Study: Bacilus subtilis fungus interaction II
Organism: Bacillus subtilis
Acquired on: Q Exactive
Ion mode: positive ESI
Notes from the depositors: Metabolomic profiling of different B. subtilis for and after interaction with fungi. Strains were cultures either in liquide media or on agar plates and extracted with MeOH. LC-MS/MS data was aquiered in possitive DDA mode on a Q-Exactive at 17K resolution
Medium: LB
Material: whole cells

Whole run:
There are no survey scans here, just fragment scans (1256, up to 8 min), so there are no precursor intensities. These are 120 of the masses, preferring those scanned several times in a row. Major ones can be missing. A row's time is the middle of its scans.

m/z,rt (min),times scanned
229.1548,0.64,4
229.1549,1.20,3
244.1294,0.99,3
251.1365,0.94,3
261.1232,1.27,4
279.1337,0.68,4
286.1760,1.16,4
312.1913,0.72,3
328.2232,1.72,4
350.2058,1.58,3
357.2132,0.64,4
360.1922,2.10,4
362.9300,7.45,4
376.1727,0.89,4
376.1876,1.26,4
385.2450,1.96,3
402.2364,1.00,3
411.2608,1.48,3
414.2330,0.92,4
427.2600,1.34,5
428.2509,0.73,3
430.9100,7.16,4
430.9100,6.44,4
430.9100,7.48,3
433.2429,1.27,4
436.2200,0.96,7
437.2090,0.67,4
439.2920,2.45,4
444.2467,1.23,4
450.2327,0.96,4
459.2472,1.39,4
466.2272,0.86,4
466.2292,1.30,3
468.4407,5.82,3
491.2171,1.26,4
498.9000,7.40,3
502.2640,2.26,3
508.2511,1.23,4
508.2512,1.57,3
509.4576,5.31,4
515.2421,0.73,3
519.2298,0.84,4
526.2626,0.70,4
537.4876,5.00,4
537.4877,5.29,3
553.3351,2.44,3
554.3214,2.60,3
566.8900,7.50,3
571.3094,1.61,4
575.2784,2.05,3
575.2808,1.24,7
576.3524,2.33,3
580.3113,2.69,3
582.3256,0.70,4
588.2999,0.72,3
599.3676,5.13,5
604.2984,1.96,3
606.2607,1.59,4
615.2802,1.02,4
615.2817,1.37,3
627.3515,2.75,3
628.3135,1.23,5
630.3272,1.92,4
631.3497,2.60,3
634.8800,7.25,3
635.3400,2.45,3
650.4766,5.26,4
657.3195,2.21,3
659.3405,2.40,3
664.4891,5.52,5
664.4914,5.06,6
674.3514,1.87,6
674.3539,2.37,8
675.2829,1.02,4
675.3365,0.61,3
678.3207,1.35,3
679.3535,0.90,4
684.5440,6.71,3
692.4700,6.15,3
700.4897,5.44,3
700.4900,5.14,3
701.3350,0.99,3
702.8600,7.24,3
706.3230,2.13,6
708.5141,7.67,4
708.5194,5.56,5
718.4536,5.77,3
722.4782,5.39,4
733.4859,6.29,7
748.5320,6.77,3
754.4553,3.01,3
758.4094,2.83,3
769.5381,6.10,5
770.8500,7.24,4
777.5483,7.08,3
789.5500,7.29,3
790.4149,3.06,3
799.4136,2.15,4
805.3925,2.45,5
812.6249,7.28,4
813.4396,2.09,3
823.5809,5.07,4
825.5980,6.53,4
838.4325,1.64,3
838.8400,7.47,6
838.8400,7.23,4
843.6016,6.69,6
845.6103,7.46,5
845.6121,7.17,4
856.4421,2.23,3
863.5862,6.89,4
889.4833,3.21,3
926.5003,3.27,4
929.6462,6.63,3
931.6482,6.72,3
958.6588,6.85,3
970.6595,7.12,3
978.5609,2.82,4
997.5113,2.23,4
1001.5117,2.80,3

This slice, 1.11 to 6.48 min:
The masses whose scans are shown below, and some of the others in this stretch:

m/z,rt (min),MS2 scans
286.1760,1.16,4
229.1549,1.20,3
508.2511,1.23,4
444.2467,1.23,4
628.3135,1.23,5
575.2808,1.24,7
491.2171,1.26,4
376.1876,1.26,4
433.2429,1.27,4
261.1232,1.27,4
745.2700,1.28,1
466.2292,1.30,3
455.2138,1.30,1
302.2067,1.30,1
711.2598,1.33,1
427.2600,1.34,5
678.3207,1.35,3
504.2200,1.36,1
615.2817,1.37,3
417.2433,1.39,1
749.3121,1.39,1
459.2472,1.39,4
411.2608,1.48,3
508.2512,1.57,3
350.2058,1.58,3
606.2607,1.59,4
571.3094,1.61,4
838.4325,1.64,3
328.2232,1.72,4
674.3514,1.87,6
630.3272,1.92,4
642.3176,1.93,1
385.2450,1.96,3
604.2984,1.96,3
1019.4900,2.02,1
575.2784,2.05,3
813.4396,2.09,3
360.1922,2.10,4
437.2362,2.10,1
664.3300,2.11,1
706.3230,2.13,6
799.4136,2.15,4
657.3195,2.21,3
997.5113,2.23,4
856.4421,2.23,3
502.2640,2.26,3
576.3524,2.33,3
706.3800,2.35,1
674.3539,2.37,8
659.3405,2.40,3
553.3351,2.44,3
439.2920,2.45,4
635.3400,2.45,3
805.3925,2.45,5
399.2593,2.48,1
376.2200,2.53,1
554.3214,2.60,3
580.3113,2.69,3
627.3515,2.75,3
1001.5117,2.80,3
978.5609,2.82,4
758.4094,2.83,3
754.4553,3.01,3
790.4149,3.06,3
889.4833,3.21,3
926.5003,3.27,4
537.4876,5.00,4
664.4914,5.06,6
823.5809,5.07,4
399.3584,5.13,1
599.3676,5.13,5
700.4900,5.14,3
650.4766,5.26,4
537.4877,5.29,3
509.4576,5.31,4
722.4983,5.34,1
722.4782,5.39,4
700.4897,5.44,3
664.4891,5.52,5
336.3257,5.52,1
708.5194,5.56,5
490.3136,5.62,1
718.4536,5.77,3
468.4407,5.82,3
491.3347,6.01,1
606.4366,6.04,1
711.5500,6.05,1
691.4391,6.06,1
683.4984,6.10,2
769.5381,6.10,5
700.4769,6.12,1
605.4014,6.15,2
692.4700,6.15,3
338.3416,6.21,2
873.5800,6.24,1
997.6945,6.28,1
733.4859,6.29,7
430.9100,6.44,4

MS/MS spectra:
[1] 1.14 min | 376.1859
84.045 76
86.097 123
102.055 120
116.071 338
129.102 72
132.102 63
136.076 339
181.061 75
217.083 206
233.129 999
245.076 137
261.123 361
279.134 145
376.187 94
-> Tentatively Pro-Tyr-Pro, O=C(NC(Cc1ccc(O)cc1)C(=O)N1CCCC1C(=O)O)C1CCCN1 or a related isomer (C19H25N3O5, [M+H]+). (p = 0.69).
Fragment ions: 376.187 C19H26N3O5+ precursor; 279.134 C14H19N2O4+ (loss of C5H7NO); 261.123 C14H17N2O3+; 233.129 C13H17N2O2+; 217.083 C8H13N2O5+; 181.061 C8H9N2O3+; 136.076 C8H10NO+; 132.102 C6H14NO2+; 129.102 C6H13N2O+; 116.071 C5H10NO2+; 102.055 C4H8NO2+; 86.097 C5H12N+; 84.045 C4H6NO+

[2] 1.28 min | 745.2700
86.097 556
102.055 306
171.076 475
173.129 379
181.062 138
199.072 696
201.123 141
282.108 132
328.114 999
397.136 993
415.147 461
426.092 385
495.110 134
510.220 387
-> Small ions: 171.076 C7H11N2O3+, 102.055 C4H8NO2+, 86.097 C5H12N+. Possible markers: 86.097 (leucine or isoleucine immonium).

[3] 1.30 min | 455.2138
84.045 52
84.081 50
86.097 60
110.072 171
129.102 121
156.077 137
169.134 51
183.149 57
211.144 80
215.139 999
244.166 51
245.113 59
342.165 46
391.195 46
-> Ion formula probably C24H31N4O3S+. (p = 0.51).
Fragment ions: 391.195 C23H27N4S+ (loss of CH2O2 + H2O); 244.166 C11H22N3O3+; 215.139 C10H19N2O3+; 211.144 C11H19N2O2+; 183.149 C10H19N2O+; 169.134 C9H17N2O+; 156.077 C6H10N3O2+; 129.102 C6H13N2O+; 110.072 C5H8N3+; 86.097 C5H12N+; 84.081 C5H10N+; 84.045 C4H6NO+

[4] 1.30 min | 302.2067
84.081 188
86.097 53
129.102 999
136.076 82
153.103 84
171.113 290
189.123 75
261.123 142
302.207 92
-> Ion C14H28N3O4+, likely [M+H]+ of C14H27N3O4; structure open. (p = 0.99). Likely class: Carboxylic acids and derivatives.
Fragment ions: 302.207 C14H28N3O4+ precursor; 189.123 C8H17N2O3+; 171.113 C8H15N2O2+; 153.103 C8H13N2O+; 136.076 C8H10NO+; 129.102 C6H13N2O+; 86.097 C5H12N+; 84.081 C5H10N+
Ranked candidates for C14H27N3O4 [M+H]+: CC(=O)NC(CCCCN)C(=O)NC(CC(C)C)C(=O)O (in silico) 8%; CCC(C)C(NC(=O)C(CCCCN)NC(C)=O)C(=O)O (in silico) 3%; something else 89%

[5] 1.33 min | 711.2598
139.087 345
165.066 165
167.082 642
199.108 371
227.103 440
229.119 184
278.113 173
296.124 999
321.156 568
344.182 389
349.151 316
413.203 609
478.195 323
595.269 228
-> Tentative formulas, best first: C24H47N4O18S+ 0.87. Under C24H47N4O18S+: fragment formulas: 595.269 C20H43N4O16+, 413.203 C17H33O11+, 344.182 C15H26N3O6+, 278.113 C13H16N3O4+, 229.119 C10H17N2O4+, 227.103 C10H15N2O4+, 199.108 C9H15N2O3+, 167.082 C8H11N2O2+, 165.066 C8H9N2O2+, 139.087 C7H11N2O+.

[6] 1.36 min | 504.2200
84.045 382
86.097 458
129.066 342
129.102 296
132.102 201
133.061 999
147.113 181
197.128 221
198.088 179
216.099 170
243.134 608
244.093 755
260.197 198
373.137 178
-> Small ions: 147.113 C6H15N2O2+, 129.066 C5H9N2O2+, 86.097 C5H12N+, 84.045 C4H6NO+. Possible markers: 86.097 (leucine or isoleucine immonium), 84.045 (glutamate or glutamine fragment).

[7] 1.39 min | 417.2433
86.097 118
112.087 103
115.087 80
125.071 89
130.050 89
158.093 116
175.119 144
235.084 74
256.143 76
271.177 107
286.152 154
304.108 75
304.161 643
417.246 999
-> Small ions: 130.050 C5H8NO3+, 115.087 C5H11N2O+, 86.097 C5H12N+. Possible markers: 86.097 (leucine or isoleucine immonium).

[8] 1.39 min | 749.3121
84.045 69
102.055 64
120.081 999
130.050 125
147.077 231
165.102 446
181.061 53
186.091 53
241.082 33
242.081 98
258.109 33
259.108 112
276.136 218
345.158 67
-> Ion formula probably C32H45N8O13+. (p = 0.89).
Fragment ions: 276.136 C14H18N3O3+; 259.108 C14H15N2O3+; 242.081 C14H12NO3+; 186.091 C12H12NO+; 181.061 C8H9N2O3+; 165.102 C9H13N2O+; 147.077 C5H11N2O3+; 130.050 C5H8NO3+; 120.081 C8H10N+; 102.055 C4H8NO2+; 84.045 C4H6NO+

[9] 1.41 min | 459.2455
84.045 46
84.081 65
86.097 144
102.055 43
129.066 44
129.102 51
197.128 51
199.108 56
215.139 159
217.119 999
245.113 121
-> Small ions: 86.097 C5H12N+, 84.081 C5H10N+.

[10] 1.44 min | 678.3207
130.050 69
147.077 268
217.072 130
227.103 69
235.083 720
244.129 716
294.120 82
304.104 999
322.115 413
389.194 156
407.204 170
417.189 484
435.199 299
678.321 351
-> Ion formula probably C29H44N9O10+. (p = 0.85).
Fragment ions: 678.321 C29H44N9O10+ precursor; 147.077 C5H11N2O3+; 130.050 C5H8NO3+

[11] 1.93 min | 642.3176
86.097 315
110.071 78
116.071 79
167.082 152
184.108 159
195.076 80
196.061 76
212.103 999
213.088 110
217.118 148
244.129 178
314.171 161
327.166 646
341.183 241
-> Small ions: 116.071 C5H10NO2+, 86.097 C5H12N+. Possible markers: 86.097 (leucine or isoleucine immonium).

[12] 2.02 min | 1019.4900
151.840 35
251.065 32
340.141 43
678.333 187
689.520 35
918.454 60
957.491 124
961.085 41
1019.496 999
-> Ion formula probably C46H68N12NaO13+. This ion alone may not settle the call. (p = 0.68).
Fragment ions: 1019.496 C46H68N12NaO13+ precursor; 957.491 C45H66N12NaO10+ (loss of CH2O3)

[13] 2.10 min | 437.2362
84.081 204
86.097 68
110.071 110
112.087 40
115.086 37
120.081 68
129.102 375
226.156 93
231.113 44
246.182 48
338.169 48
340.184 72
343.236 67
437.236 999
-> Small ions: 120.081 C8H10N+, 115.086 C5H11N2O+, 112.087 C5H10N3+, 86.097 C5H12N+, 84.081 C5H10N+. Possible markers: 120.081 (phenylalanine immonium), 86.097 (leucine or isoleucine immonium), 84.081 (lysine or pipecolate immonium).

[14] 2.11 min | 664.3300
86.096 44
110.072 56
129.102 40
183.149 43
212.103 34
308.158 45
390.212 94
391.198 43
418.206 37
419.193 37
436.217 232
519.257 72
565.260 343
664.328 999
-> Ion C28H47N7NaO10+, likely [M+Na]+ of C28H47N7O10; structure open. (p = 0.89).
Fragment ions: 664.328 C28H47N7NaO10+ precursor; 212.103 C9H14N3O3+; 183.149 C10H19N2O+; 129.102 C6H13N2O+; 110.072 C5H8N3+; 86.096 C5H12N+

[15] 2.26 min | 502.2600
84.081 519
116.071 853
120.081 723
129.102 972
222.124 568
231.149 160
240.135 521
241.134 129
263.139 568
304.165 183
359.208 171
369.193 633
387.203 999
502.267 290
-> Small ions: 120.081 C8H10N+, 116.071 C5H10NO2+, 84.081 C5H10N+. Possible markers: 120.081 (phenylalanine immonium), 84.081 (lysine or pipecolate immonium).

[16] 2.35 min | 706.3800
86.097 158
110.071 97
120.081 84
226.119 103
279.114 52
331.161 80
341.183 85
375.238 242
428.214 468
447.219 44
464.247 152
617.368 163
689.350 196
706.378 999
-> Ion C31H53N7NaO10+, likely [M+Na]+ of C31H53N7O10; structure open. This scan alone may not settle the call. (p = 0.70).
Fragment ions: 706.378 C31H53N7NaO10+ precursor; 689.350 C31H50N6NaO10+ (loss of NH3); 120.081 C8H10N+; 110.071 C5H8N3+; 86.097 C5H12N+

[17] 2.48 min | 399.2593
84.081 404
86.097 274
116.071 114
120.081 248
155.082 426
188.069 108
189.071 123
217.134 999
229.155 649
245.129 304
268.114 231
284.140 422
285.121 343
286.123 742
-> Small ions: 120.081 C8H10N+, 116.071 C5H10NO2+, 86.097 C5H12N+, 84.081 C5H10N+. Possible markers: 120.081 (phenylalanine immonium), 86.097 (leucine or isoleucine immonium), 84.081 (lysine or pipecolate immonium).

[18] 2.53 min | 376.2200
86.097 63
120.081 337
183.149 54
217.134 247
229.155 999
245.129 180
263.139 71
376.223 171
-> Small ions: 120.081 C8H10N+, 86.097 C5H12N+. Possible markers: 120.081 (phenylalanine immonium).

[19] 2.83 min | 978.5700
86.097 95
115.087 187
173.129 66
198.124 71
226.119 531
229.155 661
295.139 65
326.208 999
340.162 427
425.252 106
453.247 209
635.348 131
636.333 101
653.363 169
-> Ion C45H76N11O13+, likely [M+H]+ of C45H75N11O13; structure open. (p = 0.76).
Fragment ions: 229.155 C11H21N2O3+; 226.119 C10H16N3O3+; 198.124 C9H16N3O2+; 173.129 C8H17N2O2+; 115.087 C5H11N2O+; 86.097 C5H12N+

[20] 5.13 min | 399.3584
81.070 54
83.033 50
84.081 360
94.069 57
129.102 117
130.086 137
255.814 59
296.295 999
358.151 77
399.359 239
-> Tentatively pendecamaine, CCCCCCCCCCCCCCCC(=O)NCCC[N+](C)(C)CC(=O)[O-] or a related isomer (C23H46N2O3, [M+H]+). (p = 0.67). Likely class: Carboxylic acids and derivatives.
Fragment ions: 399.359 C23H47N2O3+ precursor; 296.295 C19H38NO+; 130.086 C6H12NO2+; 129.102 C6H13N2O+; 84.081 C5H10N+; 81.070 C6H9+

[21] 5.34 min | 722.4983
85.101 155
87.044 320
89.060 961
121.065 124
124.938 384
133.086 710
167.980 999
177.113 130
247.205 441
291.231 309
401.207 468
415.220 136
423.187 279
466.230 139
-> Small ions: 121.065 C8H9O+, 89.060 C4H9O2+, 87.044 C4H7O2+, 85.101 C6H13+. Possible markers: 89.060 (polyethylene glycol unit).

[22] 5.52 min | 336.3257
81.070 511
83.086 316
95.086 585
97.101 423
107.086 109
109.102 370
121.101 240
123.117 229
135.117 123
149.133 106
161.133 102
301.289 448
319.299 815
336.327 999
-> Composition C22H42NO+; not identified further. (p = 0.99).
Fragment ions: 336.327 C22H42NO+ precursor; 319.299 C22H39O+ (loss of NH3); 301.289 C22H37+ (loss of H2O + NH3); 161.133 C12H17+; 149.133 C11H17+; 135.117 C10H15+; 123.117 C9H15+; 121.101 C9H13+; 109.102 C8H13+; 107.086 C8H11+; 97.101 C7H13+; 95.086 C7H11+; 83.086 C6H11+; 81.070 C6H9+

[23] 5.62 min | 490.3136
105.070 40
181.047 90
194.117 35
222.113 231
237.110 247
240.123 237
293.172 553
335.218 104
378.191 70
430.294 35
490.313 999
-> Tentative formulas, best first: C26H45NNaO6+ 0.11. Small ions: 105.070 C8H9+.

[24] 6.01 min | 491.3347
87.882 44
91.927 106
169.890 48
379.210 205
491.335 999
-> Ion formula probably C27H48NaO6+. (p = 0.61).
Fragment ions: 491.335 C27H48NaO6+ precursor; 379.210 C19H32NaO6+

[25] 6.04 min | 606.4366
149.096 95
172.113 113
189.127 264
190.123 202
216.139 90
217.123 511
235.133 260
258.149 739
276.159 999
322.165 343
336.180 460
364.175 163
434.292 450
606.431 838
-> Tentative formulas, best first: C35H60NO7+ 0.59. Under C35H60NO7+: assigned ions: 434.292 C25H40NO5+, 364.175 C19H26NO6+, 336.180 C18H26NO5+, 322.165 C17H24NO5+, 276.159 C16H22NO3+, 258.149 C16H20NO2+, 235.133 C14H19O3+, 217.123 C14H17O2+, 216.139 C14H18NO+, 190.123 C12H16NO+, 189.127 C13H17O+, 172.113 C12H14N+, 149.096 C10H13O+.

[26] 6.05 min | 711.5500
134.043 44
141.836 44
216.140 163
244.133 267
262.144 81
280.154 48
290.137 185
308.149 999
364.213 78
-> Tentative formulas, best first: C40H75N2O8+ 0.16.

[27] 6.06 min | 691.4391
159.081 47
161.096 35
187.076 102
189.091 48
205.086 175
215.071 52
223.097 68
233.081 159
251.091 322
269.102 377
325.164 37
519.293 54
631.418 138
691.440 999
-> Tentative formulas, best first: C39H63O10+ 0.09. Neutral losses: C2H4O2 to 631.418.

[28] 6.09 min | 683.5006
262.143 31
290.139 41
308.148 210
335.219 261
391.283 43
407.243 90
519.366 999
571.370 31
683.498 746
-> Tentative formulas, best first: C41H67N2O6+ 0.37.

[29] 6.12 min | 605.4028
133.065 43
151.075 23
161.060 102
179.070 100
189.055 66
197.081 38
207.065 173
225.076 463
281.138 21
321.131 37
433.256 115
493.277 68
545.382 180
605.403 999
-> Ion formula probably C33H58NaO8+. (p = 0.67).
Fragment ions: 605.403 C33H58NaO8+ precursor; 545.382 C31H54NaO6+ (loss of C2H4O2); 493.277 C25H42NaO8+; 433.256 C23H38NaO6+; 321.131 C15H22NaO6+; 225.076 C11H13O5+; 207.065 C11H11O4+; 197.081 C10H13O4+; 189.055 C11H9O3+; 179.070 C10H11O3+; 161.060 C10H9O2+; 151.075 C9H11O2+; 133.065 C9H9O+

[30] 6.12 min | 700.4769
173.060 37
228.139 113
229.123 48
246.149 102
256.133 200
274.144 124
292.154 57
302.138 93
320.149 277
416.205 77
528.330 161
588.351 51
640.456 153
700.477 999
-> Tentative formulas, best first: C34H71NO11P+ 0.15. Neutral losses: C2H4O2 to 640.456.

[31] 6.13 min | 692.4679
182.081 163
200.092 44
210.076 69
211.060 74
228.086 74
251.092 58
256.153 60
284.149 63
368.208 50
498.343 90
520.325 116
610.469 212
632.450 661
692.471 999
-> Ion C37H67NNaO9+, likely [M+Na]+ of C37H67NO9; structure open. This scan alone may not settle the call. (p = 0.80).
Fragment ions: 692.471 C37H67NNaO9+ precursor; 632.450 C35H63NNaO7+ (loss of C2H4O2); 520.325 C27H47NNaO7+; 368.208 C19H30NO6+; 251.092 C13H15O5+; 211.060 C10H11O5+; 210.076 C10H12NO4+; 200.092 C9H14NO4+; 182.081 C9H12NO3+

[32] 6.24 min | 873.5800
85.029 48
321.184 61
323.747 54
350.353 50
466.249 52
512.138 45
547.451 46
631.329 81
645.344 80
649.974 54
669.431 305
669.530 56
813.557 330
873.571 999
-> Neutral losses: C2H4O2 to 813.557. Small ions: 85.029 C4H5O2+.

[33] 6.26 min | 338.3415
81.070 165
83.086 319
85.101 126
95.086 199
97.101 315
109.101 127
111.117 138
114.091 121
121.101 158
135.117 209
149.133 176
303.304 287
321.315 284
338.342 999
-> Ion C22H44NO+, likely [M+H]+ of C22H43NO; structure open. (p = 0.96). Likely class: Fatty Acyls.
Fragment ions: 338.342 C22H44NO+ precursor; 321.315 C22H41O+ (loss of NH3); 303.304 C22H39+ (loss of H2O + NH3); 149.133 C11H17+; 135.117 C10H15+; 121.101 C9H13+; 114.091 C6H12NO+; 111.117 C8H15+; 109.101 C8H13+; 97.101 C7H13+; 95.086 C7H11+; 85.101 C6H13+; 83.086 C6H11+; 81.070 C6H9+

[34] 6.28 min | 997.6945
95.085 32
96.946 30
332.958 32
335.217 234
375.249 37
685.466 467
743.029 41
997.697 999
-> Ion formula probably C57H98NaO12+.
Fragment ions: 997.697 C57H98NaO12+ precursor; 375.249 C21H36NaO4+; 95.085 C7H11+

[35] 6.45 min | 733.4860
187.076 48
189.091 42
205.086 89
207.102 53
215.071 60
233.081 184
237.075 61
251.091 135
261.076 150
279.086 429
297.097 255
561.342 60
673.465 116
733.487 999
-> Tentative formulas, best first: C42H69O10+ 0.12. Neutral losses: C2H4O2 to 673.465.

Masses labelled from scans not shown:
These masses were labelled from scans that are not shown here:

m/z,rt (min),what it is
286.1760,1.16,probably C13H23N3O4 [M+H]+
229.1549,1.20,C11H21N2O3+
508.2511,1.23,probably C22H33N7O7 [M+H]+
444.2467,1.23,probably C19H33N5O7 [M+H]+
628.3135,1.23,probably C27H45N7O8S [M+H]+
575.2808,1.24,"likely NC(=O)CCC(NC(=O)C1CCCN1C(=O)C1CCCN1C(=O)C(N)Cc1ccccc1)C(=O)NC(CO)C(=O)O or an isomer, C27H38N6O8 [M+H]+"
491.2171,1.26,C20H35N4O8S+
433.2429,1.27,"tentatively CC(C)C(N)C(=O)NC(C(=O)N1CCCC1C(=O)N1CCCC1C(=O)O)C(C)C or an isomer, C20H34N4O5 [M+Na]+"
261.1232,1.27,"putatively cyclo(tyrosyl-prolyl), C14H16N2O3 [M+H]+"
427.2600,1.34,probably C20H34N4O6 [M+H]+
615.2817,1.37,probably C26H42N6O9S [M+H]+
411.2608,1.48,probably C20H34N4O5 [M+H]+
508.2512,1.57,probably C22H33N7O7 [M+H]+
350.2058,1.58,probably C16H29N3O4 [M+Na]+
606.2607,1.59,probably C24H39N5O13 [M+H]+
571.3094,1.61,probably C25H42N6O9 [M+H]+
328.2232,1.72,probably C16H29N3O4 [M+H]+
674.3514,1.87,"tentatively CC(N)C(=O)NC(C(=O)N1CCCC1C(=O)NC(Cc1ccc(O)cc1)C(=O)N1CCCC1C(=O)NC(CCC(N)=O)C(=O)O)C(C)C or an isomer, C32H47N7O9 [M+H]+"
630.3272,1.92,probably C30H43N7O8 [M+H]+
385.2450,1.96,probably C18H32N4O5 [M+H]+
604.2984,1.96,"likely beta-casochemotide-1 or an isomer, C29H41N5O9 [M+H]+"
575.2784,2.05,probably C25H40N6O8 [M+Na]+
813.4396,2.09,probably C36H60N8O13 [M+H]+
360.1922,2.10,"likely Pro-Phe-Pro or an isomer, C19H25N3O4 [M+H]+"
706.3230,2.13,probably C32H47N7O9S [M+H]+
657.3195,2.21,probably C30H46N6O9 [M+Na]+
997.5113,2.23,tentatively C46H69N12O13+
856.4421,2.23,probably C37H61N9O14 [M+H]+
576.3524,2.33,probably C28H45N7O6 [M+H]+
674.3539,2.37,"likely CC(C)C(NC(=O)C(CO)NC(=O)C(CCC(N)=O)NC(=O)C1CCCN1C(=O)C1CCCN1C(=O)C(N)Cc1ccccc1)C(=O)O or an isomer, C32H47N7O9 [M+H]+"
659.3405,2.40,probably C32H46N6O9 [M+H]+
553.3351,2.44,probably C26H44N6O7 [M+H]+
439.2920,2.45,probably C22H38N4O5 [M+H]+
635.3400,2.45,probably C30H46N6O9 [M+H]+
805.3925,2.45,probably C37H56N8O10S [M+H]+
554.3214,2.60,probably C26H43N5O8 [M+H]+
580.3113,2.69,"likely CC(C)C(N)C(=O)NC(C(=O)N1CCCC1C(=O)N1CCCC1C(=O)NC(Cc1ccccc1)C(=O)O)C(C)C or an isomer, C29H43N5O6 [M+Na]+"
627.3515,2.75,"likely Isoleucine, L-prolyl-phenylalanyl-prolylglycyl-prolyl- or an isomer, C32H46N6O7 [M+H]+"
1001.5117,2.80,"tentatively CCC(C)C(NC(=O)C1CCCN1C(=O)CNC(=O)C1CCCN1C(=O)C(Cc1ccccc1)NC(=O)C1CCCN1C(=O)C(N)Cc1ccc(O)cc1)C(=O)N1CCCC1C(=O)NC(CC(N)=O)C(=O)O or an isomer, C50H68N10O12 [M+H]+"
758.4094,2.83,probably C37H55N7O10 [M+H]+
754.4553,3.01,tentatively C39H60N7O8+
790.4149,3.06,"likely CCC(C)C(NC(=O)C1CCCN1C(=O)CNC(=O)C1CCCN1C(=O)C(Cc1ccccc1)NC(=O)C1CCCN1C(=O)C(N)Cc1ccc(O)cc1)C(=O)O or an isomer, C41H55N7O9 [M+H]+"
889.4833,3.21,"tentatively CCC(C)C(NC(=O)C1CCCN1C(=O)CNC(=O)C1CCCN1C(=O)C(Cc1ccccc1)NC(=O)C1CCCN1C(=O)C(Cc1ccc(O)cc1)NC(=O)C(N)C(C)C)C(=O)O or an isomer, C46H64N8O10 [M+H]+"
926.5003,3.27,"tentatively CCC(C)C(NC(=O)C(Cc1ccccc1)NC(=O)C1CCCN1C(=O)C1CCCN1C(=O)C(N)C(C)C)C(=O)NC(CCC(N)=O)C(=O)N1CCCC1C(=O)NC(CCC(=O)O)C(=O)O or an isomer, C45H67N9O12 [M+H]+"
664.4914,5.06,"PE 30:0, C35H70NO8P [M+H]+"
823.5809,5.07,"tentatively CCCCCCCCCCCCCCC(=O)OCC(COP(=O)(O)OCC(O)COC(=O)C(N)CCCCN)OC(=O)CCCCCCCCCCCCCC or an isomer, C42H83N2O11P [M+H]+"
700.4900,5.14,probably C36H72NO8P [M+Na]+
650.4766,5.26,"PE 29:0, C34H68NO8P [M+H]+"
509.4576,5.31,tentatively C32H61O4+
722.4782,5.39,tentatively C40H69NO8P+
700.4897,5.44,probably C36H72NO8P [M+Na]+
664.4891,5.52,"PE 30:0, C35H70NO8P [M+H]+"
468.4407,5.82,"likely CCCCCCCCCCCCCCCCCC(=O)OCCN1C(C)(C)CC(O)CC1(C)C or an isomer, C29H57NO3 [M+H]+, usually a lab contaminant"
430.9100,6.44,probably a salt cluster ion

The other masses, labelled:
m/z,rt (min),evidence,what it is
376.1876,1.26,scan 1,"tentatively Pro-Tyr-Pro or an isomer, C19H25N3O5 [M+H]+"
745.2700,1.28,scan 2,unassigned
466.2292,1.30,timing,probably [M+Na]+ of the molecule that gives 444.2467 (C19H33N5O7)
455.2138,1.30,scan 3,tentatively C24H31N4O3S+
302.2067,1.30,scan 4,probably C14H27N3O4 [M+H]+
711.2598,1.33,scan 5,unassigned
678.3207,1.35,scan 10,tentatively C29H44N9O10+
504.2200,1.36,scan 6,unassigned
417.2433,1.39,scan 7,unassigned
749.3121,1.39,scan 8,tentatively C32H45N8O13+
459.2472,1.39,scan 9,unassigned
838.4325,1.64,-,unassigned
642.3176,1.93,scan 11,unassigned
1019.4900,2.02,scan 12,tentatively C46H68N12NaO13+
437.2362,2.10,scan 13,unassigned
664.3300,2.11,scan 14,probably C28H47N7O10 [M+Na]+
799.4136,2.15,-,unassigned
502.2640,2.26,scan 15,unassigned
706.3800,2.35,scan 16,probably C31H53N7O10 [M+Na]+
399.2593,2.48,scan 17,unassigned
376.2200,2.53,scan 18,unassigned
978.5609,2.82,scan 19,probably C45H75N11O13 [M+H]+
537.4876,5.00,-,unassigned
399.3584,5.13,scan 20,"tentatively pendecamaine or an isomer, C23H46N2O3 [M+H]+, usually a lab contaminant"
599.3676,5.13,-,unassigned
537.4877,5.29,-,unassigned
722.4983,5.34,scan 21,unassigned
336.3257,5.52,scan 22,C22H42NO+
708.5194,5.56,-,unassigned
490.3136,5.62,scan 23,unassigned
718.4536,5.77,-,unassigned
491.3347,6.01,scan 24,tentatively C27H48NaO6+
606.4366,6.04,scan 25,unassigned
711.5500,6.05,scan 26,unassigned
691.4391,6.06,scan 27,unassigned
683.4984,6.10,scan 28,unassigned
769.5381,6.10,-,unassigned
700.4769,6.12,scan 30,unassigned
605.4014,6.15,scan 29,tentatively C33H58NaO8+
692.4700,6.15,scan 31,probably C37H67NO9 [M+Na]+
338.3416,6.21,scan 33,probably C22H43NO [M+H]+
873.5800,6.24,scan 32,unassigned
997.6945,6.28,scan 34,tentatively C57H98NaO12+
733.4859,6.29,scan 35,unassigned

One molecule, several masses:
- At 1.23 min, 2 masses probably come from one molecule, C19H33N5O7: 444.2467 [M+H]+ and 466.2292 [M+Na]+.